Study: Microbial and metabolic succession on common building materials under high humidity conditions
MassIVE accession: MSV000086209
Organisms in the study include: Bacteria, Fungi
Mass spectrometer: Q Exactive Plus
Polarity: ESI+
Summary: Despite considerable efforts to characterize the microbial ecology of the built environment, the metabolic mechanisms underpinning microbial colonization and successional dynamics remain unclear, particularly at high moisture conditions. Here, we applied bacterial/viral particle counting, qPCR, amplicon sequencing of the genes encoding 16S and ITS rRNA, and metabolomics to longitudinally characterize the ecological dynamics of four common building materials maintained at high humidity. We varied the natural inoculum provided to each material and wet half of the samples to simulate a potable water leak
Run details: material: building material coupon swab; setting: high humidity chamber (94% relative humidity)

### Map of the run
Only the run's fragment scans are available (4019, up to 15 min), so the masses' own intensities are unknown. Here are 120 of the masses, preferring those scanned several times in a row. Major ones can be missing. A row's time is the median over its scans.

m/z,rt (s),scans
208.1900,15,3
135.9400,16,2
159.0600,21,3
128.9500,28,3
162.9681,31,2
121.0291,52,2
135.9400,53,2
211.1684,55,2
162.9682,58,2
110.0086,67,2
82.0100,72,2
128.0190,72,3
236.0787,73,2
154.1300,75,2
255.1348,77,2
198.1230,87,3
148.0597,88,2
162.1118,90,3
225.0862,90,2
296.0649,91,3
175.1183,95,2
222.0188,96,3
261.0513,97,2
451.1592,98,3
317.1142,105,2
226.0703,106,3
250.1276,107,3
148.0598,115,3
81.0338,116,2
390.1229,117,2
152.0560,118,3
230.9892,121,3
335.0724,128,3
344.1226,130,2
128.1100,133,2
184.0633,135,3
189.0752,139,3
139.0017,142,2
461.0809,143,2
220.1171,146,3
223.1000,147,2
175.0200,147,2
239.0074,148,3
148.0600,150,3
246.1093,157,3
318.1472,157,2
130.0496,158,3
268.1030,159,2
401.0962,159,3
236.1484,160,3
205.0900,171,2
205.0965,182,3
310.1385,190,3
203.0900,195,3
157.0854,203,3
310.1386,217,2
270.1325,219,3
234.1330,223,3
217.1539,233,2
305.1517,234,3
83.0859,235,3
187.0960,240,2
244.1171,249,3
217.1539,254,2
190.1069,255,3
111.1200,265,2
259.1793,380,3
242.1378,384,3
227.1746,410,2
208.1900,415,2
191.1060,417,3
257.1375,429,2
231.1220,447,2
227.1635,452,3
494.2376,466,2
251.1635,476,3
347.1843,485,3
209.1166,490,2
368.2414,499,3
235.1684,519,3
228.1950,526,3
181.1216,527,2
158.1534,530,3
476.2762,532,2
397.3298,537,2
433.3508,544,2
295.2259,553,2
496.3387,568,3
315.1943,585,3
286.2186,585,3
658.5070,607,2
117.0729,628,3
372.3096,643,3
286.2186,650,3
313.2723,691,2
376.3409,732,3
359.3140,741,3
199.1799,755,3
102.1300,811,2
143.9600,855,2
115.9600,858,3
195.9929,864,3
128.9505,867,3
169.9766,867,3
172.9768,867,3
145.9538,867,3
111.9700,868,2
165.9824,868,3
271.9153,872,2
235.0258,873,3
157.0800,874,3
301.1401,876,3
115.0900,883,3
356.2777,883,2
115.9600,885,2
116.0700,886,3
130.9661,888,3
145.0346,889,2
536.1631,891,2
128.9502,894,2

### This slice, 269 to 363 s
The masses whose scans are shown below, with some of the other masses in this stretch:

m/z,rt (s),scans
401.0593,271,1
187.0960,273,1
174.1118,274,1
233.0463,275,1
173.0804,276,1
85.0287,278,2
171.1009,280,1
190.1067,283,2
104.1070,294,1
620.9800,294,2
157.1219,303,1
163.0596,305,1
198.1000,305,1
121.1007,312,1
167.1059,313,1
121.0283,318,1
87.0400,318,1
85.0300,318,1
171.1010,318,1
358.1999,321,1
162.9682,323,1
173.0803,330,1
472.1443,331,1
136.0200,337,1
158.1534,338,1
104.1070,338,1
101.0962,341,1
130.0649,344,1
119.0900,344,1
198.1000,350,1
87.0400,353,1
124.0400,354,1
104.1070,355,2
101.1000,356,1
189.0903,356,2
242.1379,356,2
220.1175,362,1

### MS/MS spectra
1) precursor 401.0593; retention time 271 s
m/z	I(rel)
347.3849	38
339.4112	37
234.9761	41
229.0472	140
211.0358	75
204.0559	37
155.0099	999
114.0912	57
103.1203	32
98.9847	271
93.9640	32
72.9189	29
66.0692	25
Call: [M+H]+ of C9H22O13P2; best candidate, uncertain: bis(glycerophospho)glycerol, O=P(O)(OCC(O)CO)OCC(O)COP(=O)(O)OCC(O)CO. Class: Organic phosphoric acids and derivatives.
Peaks:
- 98.9847: H4O4P+
- 155.0099: C3H8O5P+
- 211.0358: C6H12O6P+
- 229.0472: C6H14O7P+
- 234.9761: C3H9O8P2+
Candidates for C9H22O13P2 [M+H]+, with the chance of each:
- bis(glycerophospho)glycerol, O=P(O)(OCC(O)CO)OCC(O)COP(=O)(O)OCC(O)CO: 59%
- O=P(O)(OCC(O)CO)OP(=O)(OCC(O)CO)OCC(O)CO: 8%
- none of these: 33%

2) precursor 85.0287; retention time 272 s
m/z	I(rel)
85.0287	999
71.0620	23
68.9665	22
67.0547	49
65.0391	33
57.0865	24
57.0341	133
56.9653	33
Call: Ion C4H5O2+, likely [M+H]+ of C4H4O2; structure open.

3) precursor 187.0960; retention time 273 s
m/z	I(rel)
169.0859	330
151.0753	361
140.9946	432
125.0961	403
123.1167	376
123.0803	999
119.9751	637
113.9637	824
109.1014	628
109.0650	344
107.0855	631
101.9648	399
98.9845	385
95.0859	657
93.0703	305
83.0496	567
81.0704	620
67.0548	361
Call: Ion C9H15O4+, likely [M+H]+ of C9H14O4; structure open.
Peaks:
- 67.0548: C5H7+
- 81.0704: C6H9+
- 83.0496: C5H7O+
- 93.0703: C7H9+ loss of C2H6O4
- 95.0859: C7H11+ loss of C2H4O4
- 107.0855: C8H11+ loss of CH4O4
- 109.0650: C7H9O+ loss of C2H6O3
- 109.1014: C8H13+ loss of CH2O4
- 123.0803: C8H11O+ loss of CH2O2 + H2O
- 125.0961: C8H13O+ loss of CH2O3
- 151.0753: C9H11O2+ loss of 2 H2O
- 169.0859: C9H13O3+ loss of H2O

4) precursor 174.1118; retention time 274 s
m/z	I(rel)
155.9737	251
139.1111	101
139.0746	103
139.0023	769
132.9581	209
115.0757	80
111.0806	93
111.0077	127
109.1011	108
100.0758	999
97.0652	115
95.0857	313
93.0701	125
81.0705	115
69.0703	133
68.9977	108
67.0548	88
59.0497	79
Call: Ion C8H16NO3+, likely [M+H]+ of C8H15NO3; structure open.
Peaks:
- 59.0497: C3H7O+
- 67.0548: C5H7+
- 68.9977: C3HO2+
- 69.0703: C5H9+
- 81.0705: C6H9+ loss of C2H7NO3
- 93.0701: C7H9+
- 95.0857: C7H11+ loss of CH5NO3
- 97.0652: C6H9O+ loss of C2H7NO2
- 100.0758: C5H10NO+ loss of C3H6O2
- 111.0806: C7H11O+ loss of CH5NO2
- 115.0757: C6H11O2+ loss of C2H5NO
- 139.0746: C8H11O2+ loss of H2O + NH3

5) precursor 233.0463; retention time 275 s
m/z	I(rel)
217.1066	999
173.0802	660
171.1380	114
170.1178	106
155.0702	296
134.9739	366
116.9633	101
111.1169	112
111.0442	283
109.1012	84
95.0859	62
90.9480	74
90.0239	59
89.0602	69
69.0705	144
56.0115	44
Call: Fragments with one fitting formula: 155.0702 C8H11O3+, 111.0442 C6H7O2+, 109.1012 C8H13+, 95.0859 C7H11+, 89.0602 C4H9O2+.

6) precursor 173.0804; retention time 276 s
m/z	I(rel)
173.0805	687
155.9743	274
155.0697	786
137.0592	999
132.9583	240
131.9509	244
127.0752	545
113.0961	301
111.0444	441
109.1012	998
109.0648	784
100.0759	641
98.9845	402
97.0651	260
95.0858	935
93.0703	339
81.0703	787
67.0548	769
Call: Ion formula C8H13O4+; adduct and structure open.
Peaks:
- 67.0548: C5H7+
- 81.0703: C6H9+ loss of C2H4O4
- 93.0703: C7H9+ loss of CH4O4
- 95.0858: C7H11+ loss of CH2O4
- 97.0651: C6H9O+ loss of C2H4O3
- 109.0648: C7H9O+ loss of CH2O2 + H2O
- 111.0444: C6H7O2+ loss of C2H6O2
- 127.0752: C7H11O2+ loss of CH2O2
- 137.0592: C8H9O2+ loss of 2 H2O
- 155.0697: C8H11O3+ loss of H2O
- 173.0805: precursor

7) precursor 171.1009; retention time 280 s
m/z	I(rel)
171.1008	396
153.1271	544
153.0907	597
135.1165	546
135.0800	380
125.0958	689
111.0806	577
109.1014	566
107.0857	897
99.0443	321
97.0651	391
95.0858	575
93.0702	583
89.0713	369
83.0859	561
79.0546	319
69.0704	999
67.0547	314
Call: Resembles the [M+H]+ spectrum of 6-[(2Z)-pent-2-en-1-yl]oxan-2-one (CCC=CCC1CCCC(=O)O1, m/z 169.1223); the precursor differs by +O -CH2. (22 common, 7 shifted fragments) Formula C9H14O3, [M+H]+. The scaffold is a hypothesis.
Peaks:
- 67.0547: C5H7+
- 69.0704: C5H9+
- 79.0546: C6H7+ loss of C3H8O3
- 83.0859: C6H11+ loss of C3H4O3
- 93.0702: C7H9+ loss of C2H6O3
- 95.0858: C7H11+ loss of C2H4O3
- 97.0651: C6H9O+ loss of C3H6O2
- 99.0443: C5H7O2+ loss of C4H8O
- 107.0857: C8H11+ loss of CH2O2 + H2O
- 109.1014: C8H13+ loss of CH2O3
- 111.0806: C7H11O+ loss of C2H4O2
- 125.0958: C8H13O+ loss of CH2O2
- 135.0800: C9H11O+ loss of 2 H2O
- 153.0907: C9H13O2+ loss of H2O
- 171.1008: precursor

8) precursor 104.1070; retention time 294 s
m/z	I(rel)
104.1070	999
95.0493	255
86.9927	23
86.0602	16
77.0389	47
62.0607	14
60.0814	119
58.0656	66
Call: Ion formula probably C5H14NO+.

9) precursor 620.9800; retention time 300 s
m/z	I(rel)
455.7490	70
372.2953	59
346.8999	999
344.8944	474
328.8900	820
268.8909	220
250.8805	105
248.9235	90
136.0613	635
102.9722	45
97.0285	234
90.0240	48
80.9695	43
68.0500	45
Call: Reads as inorganic or metal-containing ion.

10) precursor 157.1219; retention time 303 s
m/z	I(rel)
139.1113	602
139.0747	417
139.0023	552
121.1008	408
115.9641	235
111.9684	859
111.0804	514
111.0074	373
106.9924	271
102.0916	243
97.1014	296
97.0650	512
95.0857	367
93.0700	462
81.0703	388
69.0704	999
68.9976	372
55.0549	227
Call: Ion C9H17O2+, likely [M+H]+ of C9H16O2; structure open.
Peaks:
- 55.0549: C4H7+
- 69.0704: C5H9+ loss of C4H8O2
- 81.0703: C6H9+ loss of C3H8O2
- 93.0700: C7H9+
- 95.0857: C7H11+ loss of C2H6O2
- 97.0650: C6H9O+ loss of C3H8O
- 97.1014: C7H13+ loss of C2H4O2
- 111.0804: C7H11O+ loss of C2H6O
- 121.1008: C9H13+ loss of 2 H2O
- 139.1113: C9H15O+ loss of H2O
Candidates for C9H16O2 [M+H]+, with the chance of each:
- Delta-nonalactone, CCCCC1CCCC(=O)O1: 11%
- Hept-trans-2-en-1-yl acetate, CCCCC=CCOC(C)=O: 7%
- Allyl hexanoate, C=CCOC(=O)CCCCC: 7%
- hex-2-en-1-yl propanoate, CCCC=CCOC(=O)CC: 4%
- none of these: 71%

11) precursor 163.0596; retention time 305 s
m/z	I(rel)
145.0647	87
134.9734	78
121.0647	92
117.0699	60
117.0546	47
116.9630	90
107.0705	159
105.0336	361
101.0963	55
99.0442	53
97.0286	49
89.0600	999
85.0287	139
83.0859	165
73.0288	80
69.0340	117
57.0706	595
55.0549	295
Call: Ion formula C6H11O5+; adduct and structure open.
Peaks:
- 55.0549: C4H7+
- 57.0706: C4H9+
- 69.0340: C4H5O+ loss of C2H6O4
- 73.0288: C3H5O2+ loss of C3H6O3
- 85.0287: C4H5O2+ loss of C2H6O3
- 89.0600: C4H9O2+ loss of C2H2O3
- 97.0286: C5H5O2+
- 99.0442: C5H7O2+ loss of CH2O2 + H2O
- 107.0705: C4H11O3+ loss of C2O2
- 117.0546: C5H9O3+ loss of CH2O2

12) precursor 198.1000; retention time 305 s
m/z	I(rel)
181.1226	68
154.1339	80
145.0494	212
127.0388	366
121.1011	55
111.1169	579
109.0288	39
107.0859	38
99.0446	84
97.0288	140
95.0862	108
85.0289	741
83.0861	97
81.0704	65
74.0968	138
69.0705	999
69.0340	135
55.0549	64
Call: Fragments with one fitting formula: 127.0388 C6H7O3+, 121.1011 C9H13+, 95.0862 C7H11+, 81.0704 C6H9+, 74.0968 C4H12N+, 69.0705 C5H9+, 55.0549 C4H7+.

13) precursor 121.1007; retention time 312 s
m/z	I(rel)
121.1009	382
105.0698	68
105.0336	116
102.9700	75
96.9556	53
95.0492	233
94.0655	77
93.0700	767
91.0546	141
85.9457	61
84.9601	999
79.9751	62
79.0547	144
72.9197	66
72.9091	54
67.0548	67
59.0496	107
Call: Ion formula C9H13+; adduct and structure open. Another ion of the same compound would help confirm this.

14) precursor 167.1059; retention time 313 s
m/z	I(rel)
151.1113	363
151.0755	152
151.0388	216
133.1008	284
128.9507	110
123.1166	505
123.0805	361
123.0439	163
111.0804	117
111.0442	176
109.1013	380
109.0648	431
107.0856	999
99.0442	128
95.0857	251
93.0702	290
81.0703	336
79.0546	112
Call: Ion C10H15O2+, likely [M+H]+ of C10H14O2; structure open.
Peaks:
- 79.0546: C6H7+ loss of C4H8O2
- 81.0703: C6H9+ loss of C4H6O2
- 93.0702: C7H9+ loss of C3H6O2
- 95.0857: C7H11+ loss of C3H4O2
- 99.0442: C5H7O2+ loss of C5H8
- 107.0856: C8H11+ loss of C2H4O2
- 109.0648: C7H9O+ loss of C3H6O
- 109.1013: C8H13+ loss of C2H2O2
- 111.0442: C6H7O2+ loss of C4H8
- 111.0804: C7H11O+ loss of C3H4O
- 123.0439: C7H7O2+ loss of C3H8
- 123.0805: C8H11O+ loss of C2H4O
- 123.1166: C9H15+ loss of CO2
- 151.0755: C9H11O2+ loss of CH4
Candidates for C10H14O2 [M+H]+, with the chance of each:
- Nepetalactone, CC1=COC(=O)C2C(C)CCC12: 7%
- Wine lactone, CC1=CC2OC(=O)C(C)C2CC1: 4%
- none of these: 89%

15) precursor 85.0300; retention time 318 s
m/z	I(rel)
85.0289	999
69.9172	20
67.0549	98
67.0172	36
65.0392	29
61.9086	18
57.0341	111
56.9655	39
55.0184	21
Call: Mass differences fit CO to 57.0341. Fragments with one fitting formula: 57.0341 C3H5O+, 55.0184 C3H3O+.

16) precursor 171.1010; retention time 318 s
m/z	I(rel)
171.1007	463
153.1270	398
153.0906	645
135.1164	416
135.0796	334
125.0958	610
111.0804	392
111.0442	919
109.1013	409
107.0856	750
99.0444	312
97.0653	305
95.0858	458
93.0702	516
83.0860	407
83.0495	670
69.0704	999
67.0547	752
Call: Ion C9H15O3+, likely [M+H]+ of C9H14O3; structure open.
Peaks:
- 67.0547: C5H7+
- 69.0704: C5H9+
- 83.0495: C5H7O+ loss of C4H8O2
- 83.0860: C6H11+ loss of C3H4O3
- 93.0702: C7H9+ loss of C2H6O3
- 95.0858: C7H11+ loss of C2H4O3
- 97.0653: C6H9O+ loss of C3H6O2
- 99.0444: C5H7O2+ loss of C4H8O
- 107.0856: C8H11+ loss of CH2O2 + H2O
- 109.1013: C8H13+ loss of CH2O3
- 111.0442: C6H7O2+ loss of C3H8O
- 111.0804: C7H11O+ loss of C2H4O2
- 125.0958: C8H13O+ loss of CH2O2
- 135.0796: C9H11O+ loss of 2 H2O
- 153.0906: C9H13O2+ loss of H2O
- 171.1007: precursor

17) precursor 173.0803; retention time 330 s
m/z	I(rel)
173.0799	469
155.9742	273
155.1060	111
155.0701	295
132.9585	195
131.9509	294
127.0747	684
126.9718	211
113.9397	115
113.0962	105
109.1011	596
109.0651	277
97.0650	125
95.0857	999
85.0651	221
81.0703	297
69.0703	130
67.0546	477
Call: Ion formula probably C8H13O4+.
Peaks:
- 67.0546: C5H7+
- 69.0703: C5H9+
- 81.0703: C6H9+ loss of C2H4O4
- 85.0651: C5H9O+ loss of C3H4O3
- 95.0857: C7H11+ loss of CH2O4
- 97.0650: C6H9O+ loss of C2H4O3
- 109.0651: C7H9O+ loss of CH2O2 + H2O
- 127.0747: C7H11O2+ loss of CH2O2
- 155.0701: C8H11O3+ loss of H2O
- 173.0799: precursor

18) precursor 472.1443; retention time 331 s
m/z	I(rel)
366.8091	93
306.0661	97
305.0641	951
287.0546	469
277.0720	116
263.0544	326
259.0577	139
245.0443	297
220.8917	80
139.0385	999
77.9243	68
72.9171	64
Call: Ion formula probably C20H26NO12+.
Peaks:
- 139.0385: C7H7O3+
- 245.0443: C13H9O5+
- 263.0544: C13H11O6+
- 277.0720: C17H11NO3+•
- 305.0641: C15H13O7+

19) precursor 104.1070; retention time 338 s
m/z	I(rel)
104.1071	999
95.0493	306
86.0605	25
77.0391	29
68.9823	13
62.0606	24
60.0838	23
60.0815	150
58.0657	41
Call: Ion formula probably C5H14NO+.

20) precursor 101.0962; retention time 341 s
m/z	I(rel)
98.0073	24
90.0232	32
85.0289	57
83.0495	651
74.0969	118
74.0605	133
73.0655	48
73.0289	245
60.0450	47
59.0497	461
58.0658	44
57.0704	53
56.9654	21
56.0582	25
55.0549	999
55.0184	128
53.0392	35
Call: Ion C6H13O+, likely [M+H]+ of C6H12O; structure open.
Peaks:
- 55.0549: C4H7+ loss of C2H6O
- 57.0704: C4H9+ loss of C2H4O
- 59.0497: C3H7O+ loss of C3H6
- 73.0655: C4H9O+ loss of C2H4
Candidates for C6H12O [M+H]+, with the chance of each:
- 3-Hexen-1-ol, CCC=CCCO: 27%
- 1-hexen-3-ol, C=CC(O)CCC: 7%
- Methyl isobutyl ketone, CC(=O)CC(C)C: 6%
- 3-Methyl-1-penten-3-ol, C=CC(C)(O)CC: 5%
- none of these: 55%

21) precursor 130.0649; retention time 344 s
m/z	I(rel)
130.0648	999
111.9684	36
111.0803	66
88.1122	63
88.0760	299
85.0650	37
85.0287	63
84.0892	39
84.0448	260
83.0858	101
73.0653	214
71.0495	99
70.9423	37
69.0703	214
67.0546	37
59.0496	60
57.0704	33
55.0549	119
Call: Fragments with one fitting formula: 73.0653 C4H9O+, 69.0703 C5H9+, 67.0546 C5H7+, 59.0496 C3H7O+, 57.0704 C4H9+, 55.0549 C4H7+.

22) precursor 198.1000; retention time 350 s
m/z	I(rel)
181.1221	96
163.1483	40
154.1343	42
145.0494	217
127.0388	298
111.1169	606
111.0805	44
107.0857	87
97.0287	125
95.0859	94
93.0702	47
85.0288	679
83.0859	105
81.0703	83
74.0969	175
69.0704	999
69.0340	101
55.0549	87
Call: Fragments with one fitting formula: 127.0388 C6H7O3+, 107.0857 C8H11+, 95.0859 C7H11+, 81.0703 C6H9+, 74.0969 C4H12N+, 69.0704 C5H9+, 55.0549 C4H7+.

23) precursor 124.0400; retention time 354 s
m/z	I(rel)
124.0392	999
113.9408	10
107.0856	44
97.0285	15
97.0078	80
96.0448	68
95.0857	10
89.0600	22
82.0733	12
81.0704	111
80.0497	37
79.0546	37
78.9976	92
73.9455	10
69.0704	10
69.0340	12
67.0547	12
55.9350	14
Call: Ion C6H6NO2+, likely [M+H]+ of C6H5NO2; structure open.

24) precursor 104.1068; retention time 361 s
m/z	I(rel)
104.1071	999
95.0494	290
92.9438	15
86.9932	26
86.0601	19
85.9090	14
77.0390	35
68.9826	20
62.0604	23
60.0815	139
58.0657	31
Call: Ion formula probably C5H14NO+.

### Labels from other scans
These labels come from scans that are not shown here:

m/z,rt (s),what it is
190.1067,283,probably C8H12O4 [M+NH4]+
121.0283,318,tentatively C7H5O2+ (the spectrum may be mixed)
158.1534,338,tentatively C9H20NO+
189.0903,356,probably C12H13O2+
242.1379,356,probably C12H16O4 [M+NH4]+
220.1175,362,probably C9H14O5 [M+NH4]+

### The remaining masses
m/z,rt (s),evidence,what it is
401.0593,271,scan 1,"tentatively bis(glycerophospho)glycerol, C9H22O13P2 [M+H]+"
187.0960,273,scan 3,probably C9H14O4 [M+H]+
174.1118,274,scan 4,probably C8H15NO3 [M+H]+
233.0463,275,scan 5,not assigned
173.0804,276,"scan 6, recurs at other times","C8H13O4+ (perhaps background, or a peak's tail)"
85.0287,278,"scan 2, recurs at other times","probably C4H4O2 [M+H]+ (perhaps background, or a peak's tail)"
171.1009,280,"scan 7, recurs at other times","probably C9H14O3 [M+H]+ (perhaps background, or a peak's tail)"
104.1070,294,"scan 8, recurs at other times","tentatively C5H14NO+ (perhaps background, or a peak's tail)"
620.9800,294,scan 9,probably an inorganic or metal-containing ion
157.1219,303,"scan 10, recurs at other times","probably C9H16O2 [M+H]+ (perhaps background, or a peak's tail)"
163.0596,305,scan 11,C6H11O5+
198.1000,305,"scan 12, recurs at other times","not assigned (perhaps background, or a peak's tail)"
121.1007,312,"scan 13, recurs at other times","probably C9H13+ (perhaps background, or a peak's tail)"
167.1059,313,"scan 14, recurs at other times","probably C10H14O2 [M+H]+ (perhaps background, or a peak's tail)"
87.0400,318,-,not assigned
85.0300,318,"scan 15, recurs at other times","not assigned (perhaps background, or a peak's tail)"
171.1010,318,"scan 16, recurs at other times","probably C9H14O3 [M+H]+ (perhaps background, or a peak's tail)"
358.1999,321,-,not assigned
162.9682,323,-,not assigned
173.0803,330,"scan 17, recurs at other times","tentatively C8H13O4+ (perhaps background, or a peak's tail)"
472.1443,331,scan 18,tentatively C20H26NO12+
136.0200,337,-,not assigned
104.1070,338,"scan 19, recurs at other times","tentatively C5H14NO+ (perhaps background, or a peak's tail)"
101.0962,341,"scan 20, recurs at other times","probably C6H12O [M+H]+ (perhaps background, or a peak's tail)"
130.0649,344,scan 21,not assigned
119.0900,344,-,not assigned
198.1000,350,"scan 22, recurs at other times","not assigned (perhaps background, or a peak's tail)"
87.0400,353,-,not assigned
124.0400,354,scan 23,probably C6H5NO2 [M+H]+
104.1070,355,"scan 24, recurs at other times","tentatively C5H14NO+ (perhaps background, or a peak's tail)"
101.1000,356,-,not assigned